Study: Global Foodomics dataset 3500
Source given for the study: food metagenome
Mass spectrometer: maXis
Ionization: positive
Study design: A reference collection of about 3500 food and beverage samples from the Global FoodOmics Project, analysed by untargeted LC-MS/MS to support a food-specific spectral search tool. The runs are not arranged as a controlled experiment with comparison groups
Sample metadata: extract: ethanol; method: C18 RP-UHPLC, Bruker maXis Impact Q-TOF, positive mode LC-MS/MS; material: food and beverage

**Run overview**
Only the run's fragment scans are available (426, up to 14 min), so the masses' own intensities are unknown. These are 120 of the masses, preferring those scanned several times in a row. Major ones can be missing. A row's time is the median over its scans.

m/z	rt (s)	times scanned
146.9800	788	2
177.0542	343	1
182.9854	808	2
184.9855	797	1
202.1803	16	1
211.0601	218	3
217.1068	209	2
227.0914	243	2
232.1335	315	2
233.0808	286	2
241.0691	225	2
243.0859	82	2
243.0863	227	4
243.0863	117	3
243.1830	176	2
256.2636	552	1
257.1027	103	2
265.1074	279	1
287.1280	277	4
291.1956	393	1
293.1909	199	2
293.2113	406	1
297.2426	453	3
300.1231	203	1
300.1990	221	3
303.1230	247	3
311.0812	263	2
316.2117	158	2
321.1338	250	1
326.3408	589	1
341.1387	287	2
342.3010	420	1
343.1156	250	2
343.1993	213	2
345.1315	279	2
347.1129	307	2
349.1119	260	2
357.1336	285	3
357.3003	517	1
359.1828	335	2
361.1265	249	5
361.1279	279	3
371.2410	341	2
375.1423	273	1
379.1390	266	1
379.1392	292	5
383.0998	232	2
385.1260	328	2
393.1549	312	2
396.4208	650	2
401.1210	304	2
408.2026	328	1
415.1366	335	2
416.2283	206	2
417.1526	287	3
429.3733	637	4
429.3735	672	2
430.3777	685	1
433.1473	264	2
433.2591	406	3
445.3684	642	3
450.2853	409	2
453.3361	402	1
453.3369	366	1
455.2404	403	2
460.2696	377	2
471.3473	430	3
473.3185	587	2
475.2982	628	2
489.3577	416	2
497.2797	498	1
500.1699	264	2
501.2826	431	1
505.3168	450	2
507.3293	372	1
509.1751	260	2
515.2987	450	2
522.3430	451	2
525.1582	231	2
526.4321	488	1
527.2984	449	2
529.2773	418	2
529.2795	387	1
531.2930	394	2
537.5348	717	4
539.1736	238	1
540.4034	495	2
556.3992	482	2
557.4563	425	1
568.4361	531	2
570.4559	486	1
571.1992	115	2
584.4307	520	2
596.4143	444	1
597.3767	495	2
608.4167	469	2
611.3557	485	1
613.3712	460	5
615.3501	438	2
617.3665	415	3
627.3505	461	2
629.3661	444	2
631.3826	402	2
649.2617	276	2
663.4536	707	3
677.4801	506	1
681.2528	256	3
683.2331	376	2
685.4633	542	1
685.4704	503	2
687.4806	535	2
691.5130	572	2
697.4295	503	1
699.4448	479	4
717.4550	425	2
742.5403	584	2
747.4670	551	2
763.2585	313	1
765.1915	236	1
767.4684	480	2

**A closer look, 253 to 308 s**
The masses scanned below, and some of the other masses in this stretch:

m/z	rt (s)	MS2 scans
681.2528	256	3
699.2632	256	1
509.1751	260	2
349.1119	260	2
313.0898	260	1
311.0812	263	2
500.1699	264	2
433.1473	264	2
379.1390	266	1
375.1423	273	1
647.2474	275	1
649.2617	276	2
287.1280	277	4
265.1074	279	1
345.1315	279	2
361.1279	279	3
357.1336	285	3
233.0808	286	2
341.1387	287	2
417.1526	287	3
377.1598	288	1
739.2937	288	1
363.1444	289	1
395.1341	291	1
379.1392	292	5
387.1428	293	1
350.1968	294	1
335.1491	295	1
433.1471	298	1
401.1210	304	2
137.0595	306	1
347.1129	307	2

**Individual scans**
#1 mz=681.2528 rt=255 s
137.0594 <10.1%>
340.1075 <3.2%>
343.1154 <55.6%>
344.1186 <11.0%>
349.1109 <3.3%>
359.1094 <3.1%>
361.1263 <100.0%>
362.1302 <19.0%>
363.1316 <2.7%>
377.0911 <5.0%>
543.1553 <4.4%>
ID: Ion formula probably C34H42NaO13+. This ion alone may not settle the call.
Annotated peaks: m/z 137.0594 C8H9O2+; m/z 343.1154 C17H20NaO6+

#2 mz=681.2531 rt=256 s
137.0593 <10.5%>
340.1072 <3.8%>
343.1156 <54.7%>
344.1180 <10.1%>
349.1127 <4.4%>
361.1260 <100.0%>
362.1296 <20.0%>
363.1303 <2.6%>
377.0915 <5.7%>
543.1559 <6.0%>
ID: Ion formula probably C34H42NaO13+. This ion alone may not settle the call.
Annotated peaks: m/z 137.0593 C8H9O2+; m/z 343.1156 C17H20NaO6+; m/z 349.1127 C14H21O10+; m/z 361.1260 C17H22NaO7+

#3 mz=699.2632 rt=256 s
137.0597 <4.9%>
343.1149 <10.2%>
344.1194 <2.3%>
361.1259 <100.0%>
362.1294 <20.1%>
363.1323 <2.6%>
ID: Ion formula probably C34H44NaO14+.
Annotated peaks: m/z 137.0597 C8H9O2+; m/z 343.1149 C17H20NaO6+; m/z 361.1259 C17H22NaO7+

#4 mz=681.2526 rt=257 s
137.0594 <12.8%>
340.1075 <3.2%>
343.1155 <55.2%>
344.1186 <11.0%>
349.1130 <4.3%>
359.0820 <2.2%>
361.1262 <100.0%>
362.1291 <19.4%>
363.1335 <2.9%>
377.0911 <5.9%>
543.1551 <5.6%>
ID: Ion formula probably C34H42NaO13+. This ion alone may not settle the call.
Annotated peaks: m/z 137.0594 C8H9O2+; m/z 343.1155 C17H20NaO6+; m/z 349.1130 C14H21O10+; m/z 361.1262 C17H22NaO7+

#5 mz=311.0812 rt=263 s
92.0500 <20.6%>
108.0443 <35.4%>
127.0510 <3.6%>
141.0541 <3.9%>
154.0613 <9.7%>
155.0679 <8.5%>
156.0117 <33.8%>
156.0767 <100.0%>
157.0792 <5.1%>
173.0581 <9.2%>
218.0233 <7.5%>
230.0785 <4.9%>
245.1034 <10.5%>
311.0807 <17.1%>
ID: Likely Sulfadimethoxine, COc1cc(NS(=O)(=O)c2ccc(N)cc2)nc(OC)n1 (C12H14N4O4S, [M+H]+). Class: Benzene and substituted derivatives.
Candidates for C12H14N4O4S [M+H]+, with the chance of each: Sulfadimethoxine, COc1cc(NS(=O)(=O)c2ccc(N)cc2)nc(OC)n1 (0.79); sulphamoprine, COc1cc(OC)nc(NS(=O)(=O)c2ccc(N)cc2)n1 (0.09); Sulfadoxine, COc1ncnc(NS(=O)(=O)c2ccc(N)cc2)c1OC (0.05); other (0.07)
Annotated peaks: m/z 92.0500 C6H6N+ (*c1ccc(N)cc1); m/z 108.0443 C6H6NO+; m/z 154.0613 C6H8N3O2+ (*Nc1cc(OC)nc(OC)n1); m/z 156.0117 C6H6NO2S+ (*S(=O)(=O)c1ccc(N)cc1); m/z 156.0767 C6H10N3O2+ (*Nc1cc(OC)nc(OC)n1); m/z 218.0233 C6H8N3O4S+ (*S(=O)(=O)Nc1cc(OC)nc(OC)n1); m/z 245.1034 C12H13N4O2+ (H2O2S lost); m/z 311.0807 C12H15N4O4S+ (precursor)

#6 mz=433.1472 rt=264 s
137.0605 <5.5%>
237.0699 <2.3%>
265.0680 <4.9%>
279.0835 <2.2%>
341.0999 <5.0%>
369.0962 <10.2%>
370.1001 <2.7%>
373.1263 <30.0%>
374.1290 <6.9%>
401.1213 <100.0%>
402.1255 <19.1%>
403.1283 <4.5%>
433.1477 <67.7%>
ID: Tentatively COC(=O)C1=COC(C)C(C(O)OC)C1CC(=O)OCCc1ccc(O)c(O)c1 (C20H26O9, [M+Na]+). Class: Phenols.
Candidates for C20H26O9 [M+Na]+, with the chance of each: COC(=O)C1=COC(C)C(C(O)OC)C1CC(=O)OCCc1ccc(O)c(O)c1 (0.63); COC(=O)C1C(OC)OC(OC)C2C(C)(O)C(OC(=O)c3ccccc3)CC12O (0.07); other (0.30)
Annotated peaks: m/z 137.0605 C8H9O2+; m/z 265.0680 C11H14NaO6+; m/z 341.0999 C17H18NaO6+ (C3H8O3 lost); m/z 373.1263 C18H22NaO7+ (C2H4O2 lost); m/z 401.1213 C19H22NaO8+ (CH4O lost); m/z 433.1477 C20H26NaO9+ (precursor)

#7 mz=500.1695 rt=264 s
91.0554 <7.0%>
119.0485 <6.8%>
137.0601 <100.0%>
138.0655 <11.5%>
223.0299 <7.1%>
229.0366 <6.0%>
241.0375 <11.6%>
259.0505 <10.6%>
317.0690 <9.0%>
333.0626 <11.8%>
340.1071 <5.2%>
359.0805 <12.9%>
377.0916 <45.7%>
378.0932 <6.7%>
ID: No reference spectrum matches. Ranked ion formulas (unconfirmed): C21H30N3O9S+, score 0.30. Low-mass fragments fit 137.0601 C8H9O2+.

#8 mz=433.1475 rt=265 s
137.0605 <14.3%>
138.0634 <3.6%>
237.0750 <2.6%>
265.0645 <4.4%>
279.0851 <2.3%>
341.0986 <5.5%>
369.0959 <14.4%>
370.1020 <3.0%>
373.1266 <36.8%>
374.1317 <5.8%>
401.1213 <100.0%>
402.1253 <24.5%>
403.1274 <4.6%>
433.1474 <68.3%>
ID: Tentatively COC(=O)C1=COC(C)C(C(O)OC)C1CC(=O)OCCc1ccc(O)c(O)c1 (C20H26O9, [M+Na]+).
Candidates for C20H26O9 [M+Na]+, with the chance of each: COC(=O)C1=COC(C)C(C(O)OC)C1CC(=O)OCCc1ccc(O)c(O)c1 (0.62); COC(=O)C1C(OC)OC(OC)C2C(C)(O)C(OC(=O)c3ccccc3)CC12O (0.07); other (0.31)
Annotated peaks: m/z 137.0605 C8H9O2+; m/z 341.0986 C17H18NaO6+ (C3H8O3 lost); m/z 373.1266 C18H22NaO7+ (C2H4O2 lost); m/z 401.1213 C19H22NaO8+ (CH4O lost); m/z 433.1474 C20H26NaO9+ (precursor)

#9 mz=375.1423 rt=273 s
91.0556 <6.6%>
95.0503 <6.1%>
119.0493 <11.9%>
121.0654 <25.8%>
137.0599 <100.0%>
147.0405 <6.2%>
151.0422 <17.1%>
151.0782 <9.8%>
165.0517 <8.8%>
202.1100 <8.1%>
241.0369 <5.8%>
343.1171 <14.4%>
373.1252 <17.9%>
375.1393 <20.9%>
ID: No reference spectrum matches. No confident formula. Low-mass fragments fit 137.0599 C8H9O2+, 121.0654 C8H9O+.

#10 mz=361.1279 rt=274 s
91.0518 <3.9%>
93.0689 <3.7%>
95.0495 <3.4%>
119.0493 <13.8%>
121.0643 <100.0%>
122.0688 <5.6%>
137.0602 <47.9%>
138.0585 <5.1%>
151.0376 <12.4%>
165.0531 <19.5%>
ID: Ion formula probably C19H21O7+.
Candidates, with the chance of each: CC=C1C(=O)OC=C(C(=O)OC)C1CC(=O)OCCc1ccc(O)cc1 as [M+H]+ (in silico) (0.09); COC(=O)C1=COC2COC(O)C2C1CC(=O)OCCc1ccc(O)cc1 as [M+H-H2O]+ (0.07); other (0.84)
Annotated peaks: m/z 119.0493 C8H7O+; m/z 121.0643 C8H9O+; m/z 137.0602 C8H9O2+

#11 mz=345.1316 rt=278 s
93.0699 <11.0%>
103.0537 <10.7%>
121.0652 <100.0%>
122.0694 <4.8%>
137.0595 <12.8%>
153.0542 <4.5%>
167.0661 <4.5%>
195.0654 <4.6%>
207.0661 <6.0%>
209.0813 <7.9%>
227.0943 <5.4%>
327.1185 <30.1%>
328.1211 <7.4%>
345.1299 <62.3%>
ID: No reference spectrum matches. No confident formula. Low-mass fragments fit 121.0652 C8H9O+, 103.0537 C8H7+, 93.0699 C7H9+.

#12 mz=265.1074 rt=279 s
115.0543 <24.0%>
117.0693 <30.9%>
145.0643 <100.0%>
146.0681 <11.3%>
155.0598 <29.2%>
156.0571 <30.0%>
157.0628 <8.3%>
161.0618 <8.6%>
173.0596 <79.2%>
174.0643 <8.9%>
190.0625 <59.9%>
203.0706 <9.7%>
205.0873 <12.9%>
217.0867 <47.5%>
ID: The ion is C14H17O5+.
Candidates, with the chance of each: COC(=O)C=CC=Cc1cc(OC)c(O)c(OC)c1 as [M+H]+ (0.06); COc1cc(C2OCC3C(O)OCC23)cc(OC)c1O as [M+H-H2O]+ (0.05); other (0.89)
Annotated peaks: m/z 115.0543 C9H7+; m/z 117.0693 C9H9+; m/z 145.0643 C10H9O+; m/z 156.0571 C11H8O+•; m/z 173.0596 C11H9O2+ (C3H8O3 lost); m/z 190.0625 C11H10O3+•; m/z 203.0706 C12H11O3+ (C2H6O2 lost)

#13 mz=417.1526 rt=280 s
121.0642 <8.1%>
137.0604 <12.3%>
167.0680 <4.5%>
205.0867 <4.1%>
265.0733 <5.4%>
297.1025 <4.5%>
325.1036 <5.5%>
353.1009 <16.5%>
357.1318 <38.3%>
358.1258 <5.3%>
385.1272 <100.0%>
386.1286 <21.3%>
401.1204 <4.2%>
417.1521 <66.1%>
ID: C20H26NaO8+; most likely C20H26O8 as [M+Na]+. No structure assigned.

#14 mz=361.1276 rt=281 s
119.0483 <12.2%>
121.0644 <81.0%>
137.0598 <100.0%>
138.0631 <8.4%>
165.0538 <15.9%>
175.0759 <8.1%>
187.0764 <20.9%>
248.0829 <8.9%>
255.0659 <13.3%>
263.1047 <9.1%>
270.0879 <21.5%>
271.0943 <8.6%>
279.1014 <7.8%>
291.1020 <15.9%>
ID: C19H21O7+; most likely C19H20O7 as [M+H]+. No structure assigned.
Annotated peaks: m/z 119.0483 C8H7O+; m/z 121.0644 C8H9O+; m/z 137.0598 C8H9O2+; m/z 165.0538 C9H9O3+; m/z 175.0759 C11H11O2+; m/z 255.0659 C15H11O4+; m/z 270.0879 C16H14O4+•; m/z 279.1014 C18H15O3+

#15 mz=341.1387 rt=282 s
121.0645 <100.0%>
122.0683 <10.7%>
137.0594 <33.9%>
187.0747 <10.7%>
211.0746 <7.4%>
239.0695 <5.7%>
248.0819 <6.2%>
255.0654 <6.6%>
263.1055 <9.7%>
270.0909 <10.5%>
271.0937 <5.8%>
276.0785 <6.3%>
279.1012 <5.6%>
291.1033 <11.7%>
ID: Tentatively pinoresinol, COc1cc(C2OCC3C(c4ccc(O)c(OC)c4)OCC23)ccc1O or a related isomer (C20H22O6, [M+H-H2O]+).
Candidates for C20H22O6 [M+H-H2O]+, with the chance of each: pinoresinol, COc1cc(C2OCC3C(c4ccc(O)c(OC)c4)OCC23)ccc1O (0.26); COc1ccc(C2OCC3C(c4ccc(OC)c(O)c4)OCC23)cc1O (0.03); other (0.71)
Annotated peaks: m/z 121.0645 C8H9O+; m/z 137.0594 C8H9O2+; m/z 187.0747 C12H11O2+; m/z 211.0746 C14H11O2+; m/z 239.0695 C15H11O3+; m/z 255.0654 C15H11O4+ (C5H10O lost); m/z 263.1055 C18H15O2+ (C2H6O3 lost); m/z 279.1012 C18H15O3+ (C2H6O2 lost)

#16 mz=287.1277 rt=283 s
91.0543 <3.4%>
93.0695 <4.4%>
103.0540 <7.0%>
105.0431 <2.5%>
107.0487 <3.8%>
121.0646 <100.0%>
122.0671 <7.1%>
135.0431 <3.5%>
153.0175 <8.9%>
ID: The ion is C17H19O4+.
Annotated peaks: m/z 93.0695 C7H9+; m/z 103.0540 C8H7+; m/z 121.0646 C8H9O+; m/z 153.0175 C7H5O4+

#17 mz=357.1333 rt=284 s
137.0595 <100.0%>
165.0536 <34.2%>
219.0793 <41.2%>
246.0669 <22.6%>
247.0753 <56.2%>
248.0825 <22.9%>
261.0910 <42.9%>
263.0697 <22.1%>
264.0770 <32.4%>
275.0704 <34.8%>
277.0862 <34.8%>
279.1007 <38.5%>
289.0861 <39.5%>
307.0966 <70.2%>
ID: The ion is C20H21O6+.
Annotated peaks: m/z 137.0595 C8H9O2+; m/z 165.0536 C9H9O3+; m/z 219.0793 C16H11O+; m/z 246.0669 C17H10O2+•; m/z 247.0753 C17H11O2+; m/z 248.0825 C17H12O2+•; m/z 261.0910 C18H13O2+; m/z 263.0697 C17H11O3+; m/z 264.0770 C17H12O3+•; m/z 275.0704 C18H11O3+; m/z 277.0862 C18H13O3+; m/z 279.1007 C18H15O3+ (C2H6O3 lost); m/z 289.0861 C19H13O3+; m/z 307.0966 C19H15O4+

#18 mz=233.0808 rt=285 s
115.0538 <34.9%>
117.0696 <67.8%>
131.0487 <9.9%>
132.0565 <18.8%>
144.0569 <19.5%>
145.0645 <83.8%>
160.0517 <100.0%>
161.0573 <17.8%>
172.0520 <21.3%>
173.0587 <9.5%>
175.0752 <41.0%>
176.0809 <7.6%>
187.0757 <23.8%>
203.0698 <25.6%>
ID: C13H13O4+; most likely C13H12O4 as [M+H]+. No structure assigned.
Annotated peaks: m/z 115.0538 C9H7+; m/z 117.0696 C9H9+; m/z 131.0487 C9H7O+; m/z 132.0565 C9H8O+•; m/z 144.0569 C10H8O+•; m/z 145.0645 C10H9O+ (C3H4O3 lost); m/z 160.0517 C10H8O2+•; m/z 172.0520 C11H8O2+•; m/z 173.0587 C11H9O2+ (C2H4O2 lost); m/z 175.0752 C11H11O2+ (C2H2O2 lost); m/z 187.0757 C12H11O2+ (CH2O2 lost); m/z 203.0698 C12H11O3+ (CH2O lost)

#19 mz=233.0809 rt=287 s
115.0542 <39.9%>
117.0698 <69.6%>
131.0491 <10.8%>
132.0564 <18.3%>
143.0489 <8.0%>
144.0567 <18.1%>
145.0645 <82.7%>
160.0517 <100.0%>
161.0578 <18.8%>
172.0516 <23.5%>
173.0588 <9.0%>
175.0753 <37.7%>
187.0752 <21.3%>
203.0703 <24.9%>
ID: C13H13O4+; most likely C13H12O4 as [M+H]+. No structure assigned.
Annotated peaks: m/z 115.0542 C9H7+; m/z 117.0698 C9H9+; m/z 131.0491 C9H7O+; m/z 132.0564 C9H8O+•; m/z 143.0489 C10H7O+ (C3H6O3 lost); m/z 144.0567 C10H8O+•; m/z 145.0645 C10H9O+ (C3H4O3 lost); m/z 160.0517 C10H8O2+•; m/z 172.0516 C11H8O2+•; m/z 173.0588 C11H9O2+ (C2H4O2 lost); m/z 175.0753 C11H11O2+ (C2H2O2 lost); m/z 187.0752 C12H11O2+ (CH2O2 lost); m/z 203.0703 C12H11O3+ (CH2O lost)

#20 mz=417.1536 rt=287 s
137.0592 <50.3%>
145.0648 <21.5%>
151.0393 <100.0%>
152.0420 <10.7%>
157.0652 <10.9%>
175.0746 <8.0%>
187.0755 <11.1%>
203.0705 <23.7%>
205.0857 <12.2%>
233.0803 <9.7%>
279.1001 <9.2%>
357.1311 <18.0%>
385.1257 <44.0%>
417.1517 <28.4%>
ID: C20H26NaO8+; most likely C20H26O8 as [M+Na]+. No structure assigned. A better scan would help confirm this.
Annotated peaks: m/z 137.0592 C8H9O2+; m/z 145.0648 C10H9O+; m/z 151.0393 C8H7O3+; m/z 157.0652 C11H9O+; m/z 175.0746 C11H11O2+; m/z 187.0755 C12H11O2+; m/z 203.0705 C12H11O3+; m/z 205.0857 C12H13O3+; m/z 233.0803 C13H13O4+; m/z 279.1001 C18H15O3+; m/z 357.1311 C18H22NaO6+ (C2H4O2 lost); m/z 385.1257 C19H22NaO7+ (CH4O lost); m/z 417.1517 C20H26NaO8+ (precursor)

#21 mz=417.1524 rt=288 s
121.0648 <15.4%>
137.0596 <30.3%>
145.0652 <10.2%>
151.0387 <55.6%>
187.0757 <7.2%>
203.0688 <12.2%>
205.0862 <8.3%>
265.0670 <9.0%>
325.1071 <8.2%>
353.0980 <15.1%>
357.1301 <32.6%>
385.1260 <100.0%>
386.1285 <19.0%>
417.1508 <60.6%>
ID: C20H26NaO8+; most likely C20H26O8 as [M+Na]+. No structure assigned. A better scan would help confirm this.
Annotated peaks: m/z 121.0648 C8H9O+; m/z 137.0596 C8H9O2+; m/z 145.0652 C10H9O+; m/z 151.0387 C8H7O3+; m/z 187.0757 C12H11O2+; m/z 205.0862 C12H13O3+; m/z 265.0670 C11H14NaO6+; m/z 325.1071 C19H17O5+; m/z 357.1301 C18H22NaO6+ (C2H4O2 lost); m/z 385.1260 C19H22NaO7+ (CH4O lost); m/z 417.1508 C20H26NaO8+ (precursor)

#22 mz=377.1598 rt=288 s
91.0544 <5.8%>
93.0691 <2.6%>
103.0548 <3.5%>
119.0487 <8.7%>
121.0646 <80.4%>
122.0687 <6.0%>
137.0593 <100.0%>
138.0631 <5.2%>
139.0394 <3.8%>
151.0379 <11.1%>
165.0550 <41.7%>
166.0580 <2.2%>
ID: Comes out with scan 13, and together they fit one molecule, C20H26O8, as [M+Na]+ there and [M+H-H2O]+ here. So this ion is probably C20H25O7+.
Candidates for C20H24O7 [M+H]+, with the chance of each: CC=C1C(OC)OC=C(C(=O)OC)C1CC(=O)OCCc1ccc(O)cc1 (0.15); other (0.85)
Annotated peaks: m/z 91.0544 C7H7+; m/z 119.0487 C8H7O+; m/z 121.0646 C8H9O+; m/z 137.0593 C8H9O2+; m/z 151.0379 C8H7O3+; m/z 165.0550 C9H9O3+

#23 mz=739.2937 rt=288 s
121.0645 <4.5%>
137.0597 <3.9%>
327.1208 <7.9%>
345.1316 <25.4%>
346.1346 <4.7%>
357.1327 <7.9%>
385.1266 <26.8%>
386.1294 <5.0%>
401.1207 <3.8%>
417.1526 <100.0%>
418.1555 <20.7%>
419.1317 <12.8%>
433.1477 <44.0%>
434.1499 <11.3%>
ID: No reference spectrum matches. Ranked ion formulas (unconfirmed): C34H47N2O16+, score 0.08.

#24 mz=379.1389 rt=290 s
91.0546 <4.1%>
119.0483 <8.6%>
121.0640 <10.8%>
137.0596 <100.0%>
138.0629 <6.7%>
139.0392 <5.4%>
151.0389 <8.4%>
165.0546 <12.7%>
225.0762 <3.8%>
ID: C19H23O8+; most likely C19H22O8 as [M+H]+. No structure assigned. Class: Phenols.
Annotated peaks: m/z 91.0546 C7H7+; m/z 119.0483 C8H7O+; m/z 121.0640 C8H9O+; m/z 137.0596 C8H9O2+; m/z 139.0392 C7H7O3+; m/z 151.0389 C8H7O3+; m/z 165.0546 C9H9O3+

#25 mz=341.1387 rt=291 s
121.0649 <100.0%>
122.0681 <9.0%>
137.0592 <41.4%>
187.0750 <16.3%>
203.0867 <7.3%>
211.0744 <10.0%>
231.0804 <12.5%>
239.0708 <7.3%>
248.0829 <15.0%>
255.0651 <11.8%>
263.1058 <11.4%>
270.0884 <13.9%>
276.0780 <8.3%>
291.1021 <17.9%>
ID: The ion is C20H21O5+.
Annotated peaks: m/z 121.0649 C8H9O+; m/z 137.0592 C8H9O2+; m/z 187.0750 C12H11O2+; m/z 211.0744 C14H11O2+; m/z 231.0804 C17H11O+; m/z 239.0708 C15H11O3+; m/z 248.0829 C17H12O2+•; m/z 255.0651 C15H11O4+ (C5H10O lost); m/z 263.1058 C18H15O2+ (C2H6O3 lost); m/z 270.0884 C16H14O4+•; m/z 291.1021 C19H15O3+

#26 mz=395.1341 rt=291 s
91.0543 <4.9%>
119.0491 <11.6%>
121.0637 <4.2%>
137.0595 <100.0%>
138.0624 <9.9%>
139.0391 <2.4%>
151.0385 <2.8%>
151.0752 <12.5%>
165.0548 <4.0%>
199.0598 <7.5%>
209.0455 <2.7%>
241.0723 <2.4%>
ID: C19H23O9+; most likely C19H22O9 as [M+H]+. No structure assigned. Class: Phenols.
Annotated peaks: m/z 91.0543 C7H7+; m/z 119.0491 C8H7O+; m/z 137.0595 C8H9O2+; m/z 151.0752 C9H11O2+; m/z 165.0548 C9H9O3+; m/z 199.0598 C9H11O5+

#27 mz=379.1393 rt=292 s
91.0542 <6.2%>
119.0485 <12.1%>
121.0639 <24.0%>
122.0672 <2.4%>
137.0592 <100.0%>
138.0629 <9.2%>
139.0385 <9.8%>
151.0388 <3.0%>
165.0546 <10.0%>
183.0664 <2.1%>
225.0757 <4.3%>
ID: C19H23O8+; most likely C19H22O8 as [M+H]+. No structure assigned. Class: Phenols.
Annotated peaks: m/z 91.0542 C7H7+; m/z 119.0485 C8H7O+; m/z 121.0639 C8H9O+; m/z 137.0592 C8H9O2+; m/z 139.0385 C7H7O3+; m/z 165.0546 C9H9O3+; m/z 225.0757 C11H13O5+

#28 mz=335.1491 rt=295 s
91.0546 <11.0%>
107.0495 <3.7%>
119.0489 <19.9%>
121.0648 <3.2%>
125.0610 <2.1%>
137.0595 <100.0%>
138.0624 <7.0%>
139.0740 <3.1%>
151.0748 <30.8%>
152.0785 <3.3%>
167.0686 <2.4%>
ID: C18H23O6+; most likely C18H22O6 as [M+H]+. No structure assigned.
Annotated peaks: m/z 91.0546 C7H7+; m/z 119.0489 C8H7O+; m/z 137.0595 C8H9O2+; m/z 151.0748 C9H11O2+

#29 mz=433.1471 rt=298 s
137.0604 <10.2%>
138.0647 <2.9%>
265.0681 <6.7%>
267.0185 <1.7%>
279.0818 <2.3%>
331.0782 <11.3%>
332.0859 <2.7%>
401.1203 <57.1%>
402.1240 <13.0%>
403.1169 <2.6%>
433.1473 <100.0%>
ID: C20H26NaO9+; most likely C20H26O9 as [M+Na]+. No structure assigned.
Candidates for C20H26O9 [M+Na]+, with the chance of each: COC(=O)C1=COC(C)C(C(O)OC)C1CC(=O)OCCc1ccc(O)c(O)c1 (0.21); other (0.79)
Annotated peaks: m/z 137.0604 C8H9O2+; m/z 265.0681 C11H14NaO6+; m/z 331.0782 C15H16NaO7+; m/z 401.1203 C19H22NaO8+ (CH4O lost); m/z 433.1473 C20H26NaO9+ (precursor)

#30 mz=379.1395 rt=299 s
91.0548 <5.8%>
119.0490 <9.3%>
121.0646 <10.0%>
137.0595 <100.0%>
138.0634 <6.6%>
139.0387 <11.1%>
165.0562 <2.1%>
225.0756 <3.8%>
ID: C19H23O8+; most likely C19H22O8 as [M+H]+. No structure assigned. Class: Phenols.
Annotated peaks: m/z 91.0548 C7H7+; m/z 119.0490 C8H7O+; m/z 121.0646 C8H9O+; m/z 137.0595 C8H9O2+; m/z 139.0387 C7H7O3+

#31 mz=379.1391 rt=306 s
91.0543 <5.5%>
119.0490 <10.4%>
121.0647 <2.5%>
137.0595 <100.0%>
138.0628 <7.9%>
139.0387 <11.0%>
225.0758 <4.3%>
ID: The ion is C19H23O8+. Class: Phenols.
Annotated peaks: m/z 91.0543 C7H7+; m/z 119.0490 C8H7O+; m/z 137.0595 C8H9O2+; m/z 139.0387 C7H7O3+; m/z 225.0758 C11H13O5+

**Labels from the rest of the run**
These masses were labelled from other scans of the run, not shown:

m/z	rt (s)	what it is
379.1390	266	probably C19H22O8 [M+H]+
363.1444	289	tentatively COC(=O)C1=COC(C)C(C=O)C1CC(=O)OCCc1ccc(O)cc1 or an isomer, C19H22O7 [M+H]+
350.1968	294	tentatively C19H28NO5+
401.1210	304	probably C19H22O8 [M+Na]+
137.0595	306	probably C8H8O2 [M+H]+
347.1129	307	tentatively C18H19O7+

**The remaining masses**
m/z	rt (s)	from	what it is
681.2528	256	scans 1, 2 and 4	tentatively C34H42NaO13+
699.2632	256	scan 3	tentatively C34H44NaO14+
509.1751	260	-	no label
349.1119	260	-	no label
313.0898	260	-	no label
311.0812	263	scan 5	likely Sulfadimethoxine, C12H14N4O4S [M+H]+, often an added standard
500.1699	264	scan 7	no label
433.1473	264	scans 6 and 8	tentatively COC(=O)C1=COC(C)C(C(O)OC)C1CC(=O)OCCc1ccc(O)c(O)c1, C20H26O9 [M+Na]+
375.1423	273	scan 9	no label
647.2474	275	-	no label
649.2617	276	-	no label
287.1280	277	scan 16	C17H19O4+
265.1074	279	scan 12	C14H17O5+
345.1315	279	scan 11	no label
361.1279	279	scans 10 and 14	probably C19H20O7 [M+H]+
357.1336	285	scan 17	C20H21O6+
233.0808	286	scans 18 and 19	probably C13H12O4 [M+H]+
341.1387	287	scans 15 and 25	tentatively pinoresinol or an isomer, C20H22O6 [M+H-H2O]+
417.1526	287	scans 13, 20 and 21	probably C20H26O8 [M+Na]+
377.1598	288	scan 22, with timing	probably [M+H-H2O]+ of the molecule that gives 417.1526 (C20H26O8)
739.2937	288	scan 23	no label
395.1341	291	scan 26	probably C19H22O9 [M+H]+
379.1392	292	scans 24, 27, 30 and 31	probably C19H22O8 [M+H]+
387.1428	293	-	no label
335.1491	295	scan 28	probably C18H22O6 [M+H]+
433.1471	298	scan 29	probably C20H26O9 [M+Na]+

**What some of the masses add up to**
- At 287 s, 2 masses probably come from one molecule, C20H26O8: 417.1526 [M+Na]+ and 377.1598 [M+H-H2O]+.